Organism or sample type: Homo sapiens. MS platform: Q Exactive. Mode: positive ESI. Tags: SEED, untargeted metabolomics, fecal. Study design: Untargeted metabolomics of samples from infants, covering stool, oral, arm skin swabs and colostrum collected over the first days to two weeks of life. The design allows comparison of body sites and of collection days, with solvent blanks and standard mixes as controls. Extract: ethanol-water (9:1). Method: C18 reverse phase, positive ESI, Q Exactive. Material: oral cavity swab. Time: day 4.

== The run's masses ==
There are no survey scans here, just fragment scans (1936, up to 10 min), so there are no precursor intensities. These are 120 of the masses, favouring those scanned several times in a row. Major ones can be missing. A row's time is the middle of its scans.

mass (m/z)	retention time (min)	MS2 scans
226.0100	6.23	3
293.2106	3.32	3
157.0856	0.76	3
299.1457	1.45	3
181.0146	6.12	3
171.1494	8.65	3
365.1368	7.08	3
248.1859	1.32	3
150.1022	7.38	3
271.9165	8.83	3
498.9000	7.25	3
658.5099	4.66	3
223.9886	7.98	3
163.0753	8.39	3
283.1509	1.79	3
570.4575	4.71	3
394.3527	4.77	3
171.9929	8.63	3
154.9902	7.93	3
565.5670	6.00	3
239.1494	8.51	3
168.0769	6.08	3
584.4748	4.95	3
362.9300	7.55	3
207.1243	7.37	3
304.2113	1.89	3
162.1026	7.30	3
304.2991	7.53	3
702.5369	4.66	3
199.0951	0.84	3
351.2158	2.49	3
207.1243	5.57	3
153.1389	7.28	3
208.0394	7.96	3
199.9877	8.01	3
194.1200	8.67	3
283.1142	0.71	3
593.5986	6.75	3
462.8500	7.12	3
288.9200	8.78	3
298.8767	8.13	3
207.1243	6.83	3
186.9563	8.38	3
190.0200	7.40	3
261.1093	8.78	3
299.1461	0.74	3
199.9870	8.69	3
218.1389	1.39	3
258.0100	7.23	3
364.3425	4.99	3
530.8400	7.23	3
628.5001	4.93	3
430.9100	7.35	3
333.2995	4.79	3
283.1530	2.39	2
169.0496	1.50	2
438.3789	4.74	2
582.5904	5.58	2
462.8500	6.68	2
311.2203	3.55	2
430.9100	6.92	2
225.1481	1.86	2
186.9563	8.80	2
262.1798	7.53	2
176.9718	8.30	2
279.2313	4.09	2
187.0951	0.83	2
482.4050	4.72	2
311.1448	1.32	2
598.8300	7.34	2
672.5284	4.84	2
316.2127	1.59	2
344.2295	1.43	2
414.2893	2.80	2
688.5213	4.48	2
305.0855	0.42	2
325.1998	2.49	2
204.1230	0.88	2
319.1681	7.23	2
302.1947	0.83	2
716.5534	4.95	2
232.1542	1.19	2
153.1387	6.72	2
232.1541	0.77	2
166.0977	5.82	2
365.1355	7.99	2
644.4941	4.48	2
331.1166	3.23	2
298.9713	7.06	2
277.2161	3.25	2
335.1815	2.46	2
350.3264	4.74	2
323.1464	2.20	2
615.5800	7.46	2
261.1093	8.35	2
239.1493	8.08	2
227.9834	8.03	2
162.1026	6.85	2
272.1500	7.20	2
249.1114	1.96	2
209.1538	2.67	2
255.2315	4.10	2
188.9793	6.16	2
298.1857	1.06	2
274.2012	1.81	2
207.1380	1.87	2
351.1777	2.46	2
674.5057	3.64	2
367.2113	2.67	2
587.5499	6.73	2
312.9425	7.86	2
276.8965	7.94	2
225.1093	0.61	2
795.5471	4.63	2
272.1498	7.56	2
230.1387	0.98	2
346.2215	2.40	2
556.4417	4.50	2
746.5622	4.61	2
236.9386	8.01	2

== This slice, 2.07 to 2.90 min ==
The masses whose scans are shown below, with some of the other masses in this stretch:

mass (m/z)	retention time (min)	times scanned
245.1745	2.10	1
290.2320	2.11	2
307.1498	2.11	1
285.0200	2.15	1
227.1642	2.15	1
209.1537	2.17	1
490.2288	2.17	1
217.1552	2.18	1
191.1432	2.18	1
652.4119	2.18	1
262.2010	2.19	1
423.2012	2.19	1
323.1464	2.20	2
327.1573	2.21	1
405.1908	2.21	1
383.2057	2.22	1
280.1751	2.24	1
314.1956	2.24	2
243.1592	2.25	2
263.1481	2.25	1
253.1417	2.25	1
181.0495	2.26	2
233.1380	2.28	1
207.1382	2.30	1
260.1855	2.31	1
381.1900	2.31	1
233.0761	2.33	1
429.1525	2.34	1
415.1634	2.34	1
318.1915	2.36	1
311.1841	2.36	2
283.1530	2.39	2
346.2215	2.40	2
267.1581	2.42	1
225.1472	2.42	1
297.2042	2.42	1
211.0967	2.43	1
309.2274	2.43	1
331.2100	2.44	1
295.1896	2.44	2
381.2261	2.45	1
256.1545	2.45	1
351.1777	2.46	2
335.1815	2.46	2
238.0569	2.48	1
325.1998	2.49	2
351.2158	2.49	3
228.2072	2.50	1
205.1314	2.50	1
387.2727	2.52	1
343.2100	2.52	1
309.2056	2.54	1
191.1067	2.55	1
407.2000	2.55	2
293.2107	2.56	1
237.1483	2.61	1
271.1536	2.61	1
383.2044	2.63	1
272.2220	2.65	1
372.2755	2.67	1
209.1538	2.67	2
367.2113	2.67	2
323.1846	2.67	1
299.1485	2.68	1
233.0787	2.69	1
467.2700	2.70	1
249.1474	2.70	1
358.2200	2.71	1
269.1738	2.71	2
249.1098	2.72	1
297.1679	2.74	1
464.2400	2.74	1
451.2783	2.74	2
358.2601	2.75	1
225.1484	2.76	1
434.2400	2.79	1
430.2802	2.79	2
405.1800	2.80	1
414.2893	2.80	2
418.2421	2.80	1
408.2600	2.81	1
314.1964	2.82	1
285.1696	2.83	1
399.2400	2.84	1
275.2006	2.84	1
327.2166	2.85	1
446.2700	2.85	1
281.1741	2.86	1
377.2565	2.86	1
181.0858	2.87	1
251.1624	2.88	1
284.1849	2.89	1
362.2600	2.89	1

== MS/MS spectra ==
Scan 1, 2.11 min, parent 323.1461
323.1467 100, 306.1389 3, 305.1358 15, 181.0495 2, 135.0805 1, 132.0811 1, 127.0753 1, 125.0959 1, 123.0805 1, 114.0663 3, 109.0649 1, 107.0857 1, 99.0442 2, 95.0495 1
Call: C15H24NaO6+; most likely C15H24O6 as [M+Na]+. No structure assigned. (p = 0.96)

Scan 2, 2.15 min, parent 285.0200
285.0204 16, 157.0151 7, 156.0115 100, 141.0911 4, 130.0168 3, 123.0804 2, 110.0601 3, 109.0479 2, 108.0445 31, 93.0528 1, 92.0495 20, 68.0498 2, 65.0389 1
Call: Putatively Sulfachloropyridazine (C10H9ClN4O2S, [M+H]+): c1cc(N)ccc1S(=O)(=O)Nc1ccc(Cl)nn1 The isomer Sulfaclozine (Nc1ccc(S(=O)(=O)Nc2cncc(Cl)n2)cc1) fits about as well.

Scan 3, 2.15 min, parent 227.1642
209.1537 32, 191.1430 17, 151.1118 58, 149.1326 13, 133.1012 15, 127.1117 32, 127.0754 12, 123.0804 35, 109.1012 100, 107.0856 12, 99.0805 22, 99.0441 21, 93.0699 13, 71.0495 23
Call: Composition C13H23O3+; not identified further. (p = 1.00)

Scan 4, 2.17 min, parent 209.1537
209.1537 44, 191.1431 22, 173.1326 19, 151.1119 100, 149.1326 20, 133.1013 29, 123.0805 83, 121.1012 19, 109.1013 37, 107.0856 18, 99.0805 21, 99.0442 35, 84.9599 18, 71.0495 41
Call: Composition C13H21O2+; not identified further. (p = 1.00)

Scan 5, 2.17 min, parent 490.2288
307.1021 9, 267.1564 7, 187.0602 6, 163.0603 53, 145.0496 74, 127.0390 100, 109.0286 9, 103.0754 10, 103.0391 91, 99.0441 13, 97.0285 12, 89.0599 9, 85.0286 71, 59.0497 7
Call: Composition C22H36NO11+; not identified further. (p = 1.00)

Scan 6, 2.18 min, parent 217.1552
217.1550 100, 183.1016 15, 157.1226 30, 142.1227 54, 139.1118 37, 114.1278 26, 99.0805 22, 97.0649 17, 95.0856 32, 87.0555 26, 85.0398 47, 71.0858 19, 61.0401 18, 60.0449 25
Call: C10H21N2O3+; most likely C10H20N2O3 as [M+H]+. No structure assigned. (p = 0.86)

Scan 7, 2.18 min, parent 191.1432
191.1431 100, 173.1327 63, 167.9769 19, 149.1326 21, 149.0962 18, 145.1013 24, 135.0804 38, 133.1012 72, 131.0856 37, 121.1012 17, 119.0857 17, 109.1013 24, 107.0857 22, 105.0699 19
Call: Composition C13H19O+; not identified further. (p = 1.00)

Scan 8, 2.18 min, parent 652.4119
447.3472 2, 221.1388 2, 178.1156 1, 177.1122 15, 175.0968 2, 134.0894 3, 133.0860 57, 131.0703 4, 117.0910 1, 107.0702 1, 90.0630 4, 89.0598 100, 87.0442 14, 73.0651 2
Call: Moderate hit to HO-PEG14-OH, OCCOCCOCCOCCOCCOCCOCCOCCOCCOCCOCCOCCOCCOCCO; C28H58O15 as [M+NH4]+. The formula is firmer than the structure.

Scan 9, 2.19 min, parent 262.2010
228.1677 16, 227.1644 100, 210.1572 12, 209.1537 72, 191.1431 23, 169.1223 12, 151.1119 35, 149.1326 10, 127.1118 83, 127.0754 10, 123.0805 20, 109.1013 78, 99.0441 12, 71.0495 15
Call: C13H28NO4+; most likely C13H24O4 as [M+NH4]+. No structure assigned. (p = 0.99).
Possible structures for C13H24O4 [M+NH4]+ (probability): CC(=O)CCC(O)C1(C)CCC(C(C)(C)O)O1, p=0.11; other, p=0.89

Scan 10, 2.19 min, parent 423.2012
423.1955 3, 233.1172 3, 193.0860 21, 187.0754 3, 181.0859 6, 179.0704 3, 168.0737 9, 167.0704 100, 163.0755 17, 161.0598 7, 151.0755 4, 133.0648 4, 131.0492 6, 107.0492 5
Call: [M+H]+ of C22H30O8; best candidate, uncertain: 5,5'-Dimethoxysecoisolariciresinol, COc1cc(CC(CO)C(CO)Cc2cc(OC)c(O)c(OC)c2)cc(OC)c1O. (p = 0.56).
Possible structures for C22H30O8 [M+H]+ (probability): 5,5'-Dimethoxysecoisolariciresinol, COc1cc(CC(CO)C(CO)Cc2cc(OC)c(O)c(OC)c2)cc(OC)c1O, p=0.56; COc1cc(CC(O)C(O)CC(O)CCc2cc(OC)c(O)c(OC)c2)ccc1O, p=0.04; other, p=0.40

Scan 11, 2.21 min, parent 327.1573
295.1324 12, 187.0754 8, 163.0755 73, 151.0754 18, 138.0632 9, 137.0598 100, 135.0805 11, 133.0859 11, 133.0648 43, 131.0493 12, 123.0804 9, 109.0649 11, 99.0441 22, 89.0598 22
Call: Composition C20H23O4+; not identified further. (p = 1.00)

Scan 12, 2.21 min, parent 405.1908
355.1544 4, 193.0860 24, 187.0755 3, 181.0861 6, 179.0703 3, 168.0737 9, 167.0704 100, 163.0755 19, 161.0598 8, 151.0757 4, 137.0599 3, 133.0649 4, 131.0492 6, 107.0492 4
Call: Comes out with scan 10, and together they fit one molecule, C22H30O8, as [M+H]+ there and [M+H-H2O]+ here. So this ion is probably C22H29O7+.

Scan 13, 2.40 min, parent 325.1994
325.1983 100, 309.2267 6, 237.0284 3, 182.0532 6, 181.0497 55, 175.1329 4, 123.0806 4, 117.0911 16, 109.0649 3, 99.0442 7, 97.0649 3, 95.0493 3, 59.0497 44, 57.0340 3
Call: Tentative formulas, best first: C18H29O5+, score 0.70. Low-mass fragments fit 97.0649 C6H9O+, 95.0493 C6H7O+, 59.0497 C3H7O+, 57.0340 C3H5O+.

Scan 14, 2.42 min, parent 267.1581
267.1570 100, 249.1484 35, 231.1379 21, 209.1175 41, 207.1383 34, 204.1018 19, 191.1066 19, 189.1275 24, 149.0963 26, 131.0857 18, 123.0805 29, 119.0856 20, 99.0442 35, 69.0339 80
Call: Tentative formulas, best first: C15H23O4+, score 0.86. Precursor loses H2O to 249.1484, 2 H2O to 231.1379. Low-mass fragments fit 149.0963 C10H13O+, 131.0857 C10H11+, 119.0856 C9H11+, 69.0339 C4H5O+.

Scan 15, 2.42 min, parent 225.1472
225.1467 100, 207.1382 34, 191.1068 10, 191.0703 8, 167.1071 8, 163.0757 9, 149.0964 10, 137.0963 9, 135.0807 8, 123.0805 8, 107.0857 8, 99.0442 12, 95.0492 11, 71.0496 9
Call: Low-mass fragments fit 149.0964 C10H13O+, 137.0963 C9H13O+, 107.0857 C8H11+, 99.0442 C5H7O2+, 71.0496 C4H7O+.

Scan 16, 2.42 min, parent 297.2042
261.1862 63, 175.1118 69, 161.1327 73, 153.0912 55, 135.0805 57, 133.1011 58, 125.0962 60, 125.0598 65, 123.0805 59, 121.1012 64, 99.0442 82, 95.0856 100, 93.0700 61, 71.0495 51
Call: Ion formula probably C17H29O4+. This scan alone may not settle the call. (p = 0.85).
Possible structures for C17H28O4 [M+H]+ (probability): 5,6-Dihydrocineromycin B, CC1=CCCC(C)C(C)OC(=O)C=CC(C)(O)CCC1O, p=0.13; Albocycline K3, CC1=CC=CC(C)(O)CCC(=O)OC(C)C(C)CCC1O, p=0.13; 2,3-dihydrocineromycin B, CC1=CCCC(C)C(C)OC(=O)CCC(C)(O)C=CC1O, p=0.07; 10-Deoxymethynolide, CCC1OC(=O)C(C)C(O)C(C)CC(C)C(=O)C=CC1C, p=0.07; other, p=0.60

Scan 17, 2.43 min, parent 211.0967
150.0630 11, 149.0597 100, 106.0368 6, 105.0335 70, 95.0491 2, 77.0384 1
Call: [M+H]+ of C11H14O4; a weak lead is 2-(2-Hydroxyethoxy)ethyl benzoate, O=C(OCCOCCO)c1ccccc1 or something close to it. (p = 0.52).
Possible structures for C11H14O4 [M+H]+ (probability): 2-(2-Hydroxyethoxy)ethyl benzoate, O=C(OCCOCCO)c1ccccc1, p=0.22; other, p=0.78

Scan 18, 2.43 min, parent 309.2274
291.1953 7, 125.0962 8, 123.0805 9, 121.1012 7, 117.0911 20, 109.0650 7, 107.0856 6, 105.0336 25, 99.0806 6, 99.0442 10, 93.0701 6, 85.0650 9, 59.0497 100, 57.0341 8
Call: [M+H]+ of C15H32O6; a weak lead is PPG (5), CC(O)COC(C)COC(C)COC(C)COC(C)CO or something close to it. (p = 0.58).
Possible structures for C15H32O6 [M+H]+ (probability): PPG (5), CC(O)COC(C)COC(C)COC(C)COC(C)CO, p=0.43; 2-[2-(2-hydroxypropoxy)propoxy]-7-methyloctane-1,5,7-triol, CC(O)COC(C)COC(CO)CCC(O)CC(C)(C)O, p=0.06; CC(O)COC(C)COCC(C)OCC(C)OCC(C)O, p=0.05; other, p=0.46

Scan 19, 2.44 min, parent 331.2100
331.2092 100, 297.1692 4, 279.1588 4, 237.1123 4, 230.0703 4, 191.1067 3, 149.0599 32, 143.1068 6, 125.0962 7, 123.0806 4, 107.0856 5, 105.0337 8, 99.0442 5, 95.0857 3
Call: Elutes with scan 18, and together they fit one molecule, C15H32O6, as [M+H]+ there and [M+Na]+ here. The ion is then C15H32NaO6+.

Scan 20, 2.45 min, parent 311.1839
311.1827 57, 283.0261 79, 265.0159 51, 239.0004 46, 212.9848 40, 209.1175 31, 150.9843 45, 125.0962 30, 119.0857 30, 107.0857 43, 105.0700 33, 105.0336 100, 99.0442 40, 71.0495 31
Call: Low-mass fragments fit 119.0857 C9H11+, 107.0857 C8H11+, 105.0700 C8H9+, 71.0495 C4H7O+.

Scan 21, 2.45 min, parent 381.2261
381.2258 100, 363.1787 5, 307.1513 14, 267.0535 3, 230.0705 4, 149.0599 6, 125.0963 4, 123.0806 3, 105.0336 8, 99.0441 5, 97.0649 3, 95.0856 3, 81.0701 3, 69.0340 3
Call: Ion formula probably C21H33O6+. This scan alone may not settle the call. (p = 0.68)

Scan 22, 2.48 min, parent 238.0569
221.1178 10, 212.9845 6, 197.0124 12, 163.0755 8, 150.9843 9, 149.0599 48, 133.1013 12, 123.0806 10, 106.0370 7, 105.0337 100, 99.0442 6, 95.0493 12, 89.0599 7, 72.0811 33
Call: Low-mass fragments fit 99.0442 C5H7O2+.

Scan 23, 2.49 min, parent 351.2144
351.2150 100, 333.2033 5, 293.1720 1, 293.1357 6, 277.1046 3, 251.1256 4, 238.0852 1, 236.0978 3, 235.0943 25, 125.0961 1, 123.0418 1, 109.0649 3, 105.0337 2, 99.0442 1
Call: Ion formula probably C18H32NaO5+. (p = 0.61)

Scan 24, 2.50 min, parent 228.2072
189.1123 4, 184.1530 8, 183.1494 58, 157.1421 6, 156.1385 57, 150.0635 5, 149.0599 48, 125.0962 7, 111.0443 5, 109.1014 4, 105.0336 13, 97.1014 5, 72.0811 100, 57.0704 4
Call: Ion formula probably C12H26N3O+. This scan alone may not settle the call. (p = 0.90)

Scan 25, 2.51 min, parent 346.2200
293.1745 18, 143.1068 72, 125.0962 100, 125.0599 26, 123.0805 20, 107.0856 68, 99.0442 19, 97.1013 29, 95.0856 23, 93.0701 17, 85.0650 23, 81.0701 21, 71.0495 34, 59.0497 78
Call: C17H32NO6+; most likely C17H28O6 as [M+NH4]+. No structure assigned. (p = 0.85)

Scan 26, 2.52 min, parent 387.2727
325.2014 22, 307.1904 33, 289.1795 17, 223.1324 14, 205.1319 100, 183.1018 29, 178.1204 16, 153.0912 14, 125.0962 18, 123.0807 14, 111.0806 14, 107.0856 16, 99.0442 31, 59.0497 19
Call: Composition C20H36N4NaO2+; not identified further. This scan alone may not settle the call. (p = 0.95)

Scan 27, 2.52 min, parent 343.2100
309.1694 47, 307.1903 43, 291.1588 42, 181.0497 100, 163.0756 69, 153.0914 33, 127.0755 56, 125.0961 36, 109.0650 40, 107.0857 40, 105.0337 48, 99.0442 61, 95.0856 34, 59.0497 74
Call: Ion formula probably C18H31O6+. (p = 0.78)

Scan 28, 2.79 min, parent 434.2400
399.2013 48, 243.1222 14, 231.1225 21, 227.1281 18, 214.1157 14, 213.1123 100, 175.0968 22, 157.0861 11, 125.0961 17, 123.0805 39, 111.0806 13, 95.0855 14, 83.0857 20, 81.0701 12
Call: C20H36NO9+; most likely C20H32O9 as [M+NH4]+. No structure assigned. (p = 0.98)

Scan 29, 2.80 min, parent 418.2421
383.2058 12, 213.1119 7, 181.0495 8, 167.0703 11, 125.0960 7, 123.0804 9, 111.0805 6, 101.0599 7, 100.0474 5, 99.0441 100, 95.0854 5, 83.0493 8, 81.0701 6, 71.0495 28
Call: C20H36NO8+; most likely C20H32O8 as [M+NH4]+. No structure assigned. (p = 0.92)

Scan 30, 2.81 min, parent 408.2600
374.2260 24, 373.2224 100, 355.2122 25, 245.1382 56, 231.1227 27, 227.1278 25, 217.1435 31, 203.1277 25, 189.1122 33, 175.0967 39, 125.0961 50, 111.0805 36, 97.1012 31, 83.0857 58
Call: C19H38NO8+; most likely C19H34O8 as [M+NH4]+. No structure assigned. (p = 0.99)

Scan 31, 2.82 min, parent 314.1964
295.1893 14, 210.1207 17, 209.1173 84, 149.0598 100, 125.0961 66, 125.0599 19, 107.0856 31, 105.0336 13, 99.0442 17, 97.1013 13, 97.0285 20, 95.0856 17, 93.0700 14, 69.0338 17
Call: Composition C16H28NO5+; not identified further. This ion alone may not settle the call. (p = 0.94)

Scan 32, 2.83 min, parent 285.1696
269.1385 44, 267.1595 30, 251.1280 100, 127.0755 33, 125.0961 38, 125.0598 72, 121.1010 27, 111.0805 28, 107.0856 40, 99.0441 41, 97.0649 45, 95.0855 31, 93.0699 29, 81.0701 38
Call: Composition C15H25O5+; not identified further. (p = 1.00)

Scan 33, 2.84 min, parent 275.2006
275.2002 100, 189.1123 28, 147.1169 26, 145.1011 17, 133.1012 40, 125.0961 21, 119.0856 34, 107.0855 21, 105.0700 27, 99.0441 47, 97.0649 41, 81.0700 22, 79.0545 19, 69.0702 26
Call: Composition C18H27O2+; not identified further. (p = 1.00)

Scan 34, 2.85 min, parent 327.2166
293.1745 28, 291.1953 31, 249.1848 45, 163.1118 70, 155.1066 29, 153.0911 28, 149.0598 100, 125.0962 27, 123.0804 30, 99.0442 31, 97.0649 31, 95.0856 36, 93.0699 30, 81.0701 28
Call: Composition C18H31O5+; not identified further. (p = 0.99)

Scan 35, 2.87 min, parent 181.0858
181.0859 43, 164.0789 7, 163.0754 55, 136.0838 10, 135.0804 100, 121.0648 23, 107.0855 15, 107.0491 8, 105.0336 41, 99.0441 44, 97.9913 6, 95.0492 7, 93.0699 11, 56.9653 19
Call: Composition C10H13O3+; not identified further. (p = 1.00)

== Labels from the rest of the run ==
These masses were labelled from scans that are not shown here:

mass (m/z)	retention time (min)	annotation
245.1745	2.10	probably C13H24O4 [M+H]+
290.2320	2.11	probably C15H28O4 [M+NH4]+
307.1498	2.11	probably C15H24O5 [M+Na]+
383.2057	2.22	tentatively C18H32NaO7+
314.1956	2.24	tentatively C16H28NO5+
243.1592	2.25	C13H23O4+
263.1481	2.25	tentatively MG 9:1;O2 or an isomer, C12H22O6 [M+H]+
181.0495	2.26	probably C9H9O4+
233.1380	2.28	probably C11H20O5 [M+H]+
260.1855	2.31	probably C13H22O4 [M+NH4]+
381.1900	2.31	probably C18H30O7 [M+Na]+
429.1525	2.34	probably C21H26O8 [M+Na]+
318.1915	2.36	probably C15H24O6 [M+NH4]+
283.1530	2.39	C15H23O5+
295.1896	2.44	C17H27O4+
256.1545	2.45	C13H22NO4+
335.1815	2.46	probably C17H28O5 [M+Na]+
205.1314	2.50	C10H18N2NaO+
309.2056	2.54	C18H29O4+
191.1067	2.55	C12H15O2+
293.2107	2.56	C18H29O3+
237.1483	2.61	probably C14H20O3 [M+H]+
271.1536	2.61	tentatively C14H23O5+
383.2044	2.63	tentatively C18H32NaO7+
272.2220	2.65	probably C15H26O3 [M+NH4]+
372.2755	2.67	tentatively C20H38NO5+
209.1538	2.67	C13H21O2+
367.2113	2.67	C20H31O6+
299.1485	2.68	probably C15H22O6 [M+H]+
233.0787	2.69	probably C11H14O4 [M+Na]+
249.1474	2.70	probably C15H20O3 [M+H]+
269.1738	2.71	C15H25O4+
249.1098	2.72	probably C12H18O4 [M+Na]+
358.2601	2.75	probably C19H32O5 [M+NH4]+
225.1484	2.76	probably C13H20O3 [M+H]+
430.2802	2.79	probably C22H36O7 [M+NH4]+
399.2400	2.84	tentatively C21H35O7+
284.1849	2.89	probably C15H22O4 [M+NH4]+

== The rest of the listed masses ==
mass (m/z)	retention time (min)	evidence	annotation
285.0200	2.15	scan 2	putatively Sulfachloropyridazine or an isomer, C10H9ClN4O2S [M+H]+, often an added standard
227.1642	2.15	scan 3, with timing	probably [M+H-H2O]+ of the molecule that gives 262.2010 (C13H24O4)
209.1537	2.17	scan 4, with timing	probably [M+H-2H2O]+ of the molecule that gives 262.2010 (C13H24O4)
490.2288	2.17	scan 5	C22H36NO11+
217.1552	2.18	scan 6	probably C10H20N2O3 [M+H]+
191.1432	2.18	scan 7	C13H19O+
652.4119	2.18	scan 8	tentatively HO-PEG14-OH or an isomer, C28H58O15 [M+NH4]+, usually a lab contaminant
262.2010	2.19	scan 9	probably C13H24O4 [M+NH4]+
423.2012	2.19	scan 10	tentatively 5,5'-Dimethoxysecoisolariciresinol, C22H30O8 [M+H]+
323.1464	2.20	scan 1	probably C15H24O6 [M+Na]+
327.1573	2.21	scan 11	C20H23O4+
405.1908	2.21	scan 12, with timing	probably [M+H-H2O]+ of the molecule that gives 423.2012 (tentatively 5,5'-Dimethoxysecoisolariciresinol)
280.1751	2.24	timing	probably [M+NH4]+ of the molecule that gives 263.1481 (tentatively MG 9:1;O2 or an isomer)
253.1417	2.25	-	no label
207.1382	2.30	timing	probably [M+H-2H2O]+ of the molecule that gives 260.1855 (C13H22O4)
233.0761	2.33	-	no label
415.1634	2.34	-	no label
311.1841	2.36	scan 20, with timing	probably [M+H-H2O]+ of the molecule that gives 346.2215 (C17H28O6)
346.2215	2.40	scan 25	probably C17H28O6 [M+NH4]+
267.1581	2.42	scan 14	no label
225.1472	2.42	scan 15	no label
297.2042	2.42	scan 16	tentatively C17H29O4+
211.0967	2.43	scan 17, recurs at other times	tentatively 2-(2-Hydroxyethoxy)ethyl benzoate or an isomer, C11H14O4 [M+H]+, usually a lab contaminant (perhaps background, or a peak's tail)
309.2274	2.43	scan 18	tentatively PPG (5) or an isomer, C15H32O6 [M+H]+, usually a lab contaminant
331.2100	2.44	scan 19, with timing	probably [M+Na]+ of the molecule that gives 309.2274 (tentatively PPG (5) or an isomer), usually a lab contaminant
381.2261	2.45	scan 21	tentatively C21H33O6+
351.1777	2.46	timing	probably [M+Na]+ of the molecule that gives 346.2215 (C17H28O6)
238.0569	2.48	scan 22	no label
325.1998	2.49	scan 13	no label
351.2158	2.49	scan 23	tentatively C18H32NaO5+
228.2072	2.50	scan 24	tentatively C12H26N3O+
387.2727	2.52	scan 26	probably C20H36N4NaO2+
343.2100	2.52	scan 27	tentatively C18H31O6+
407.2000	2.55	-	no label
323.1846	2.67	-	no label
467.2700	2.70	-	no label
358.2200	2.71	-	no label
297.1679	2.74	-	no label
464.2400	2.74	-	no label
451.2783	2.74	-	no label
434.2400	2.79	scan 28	probably C20H32O9 [M+NH4]+
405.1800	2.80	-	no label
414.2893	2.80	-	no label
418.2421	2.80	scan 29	probably C20H32O8 [M+NH4]+
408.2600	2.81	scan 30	probably C19H34O8 [M+NH4]+
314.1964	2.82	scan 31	probably C16H28NO5+
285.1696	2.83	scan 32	C15H25O5+
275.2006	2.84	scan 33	C18H27O2+
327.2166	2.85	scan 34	C18H31O5+
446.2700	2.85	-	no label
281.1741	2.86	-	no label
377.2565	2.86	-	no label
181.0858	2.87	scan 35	C10H13O3+
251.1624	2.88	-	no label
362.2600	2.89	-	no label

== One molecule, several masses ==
- At 2.19 min, 3 masses probably come from one molecule, C13H24O4: 262.2010 [M+NH4]+, 227.1642 [M+H-H2O]+ and 209.1537 [M+H-2H2O]+.
- At 2.19 min, 2 masses probably come from one molecule, tentatively 5,5'-Dimethoxysecoisolariciresinol (C22H30O8): 423.2012 [M+H]+ and 405.1908 [M+H-H2O]+.
- At 2.25 min, 2 masses probably come from one molecule, tentatively MG 9:1;O2 or an isomer (C12H22O6): 263.1481 [M+H]+ and 280.1751 [M+NH4]+.
- At 2.31 min, 2 masses probably come from one molecule, C13H22O4: 260.1855 [M+NH4]+ and 207.1382 [M+H-2H2O]+.
- At 2.40 min, 3 masses probably come from one molecule, C17H28O6: 346.2215 [M+NH4]+, 351.1777 [M+Na]+ and 311.1841 [M+H-H2O]+.
- At 2.43 min, 2 masses probably come from one molecule, tentatively PPG (5) or an isomer (C15H32O6), usually a lab contaminant: 309.2274 [M+H]+ and 331.2100 [M+Na]+.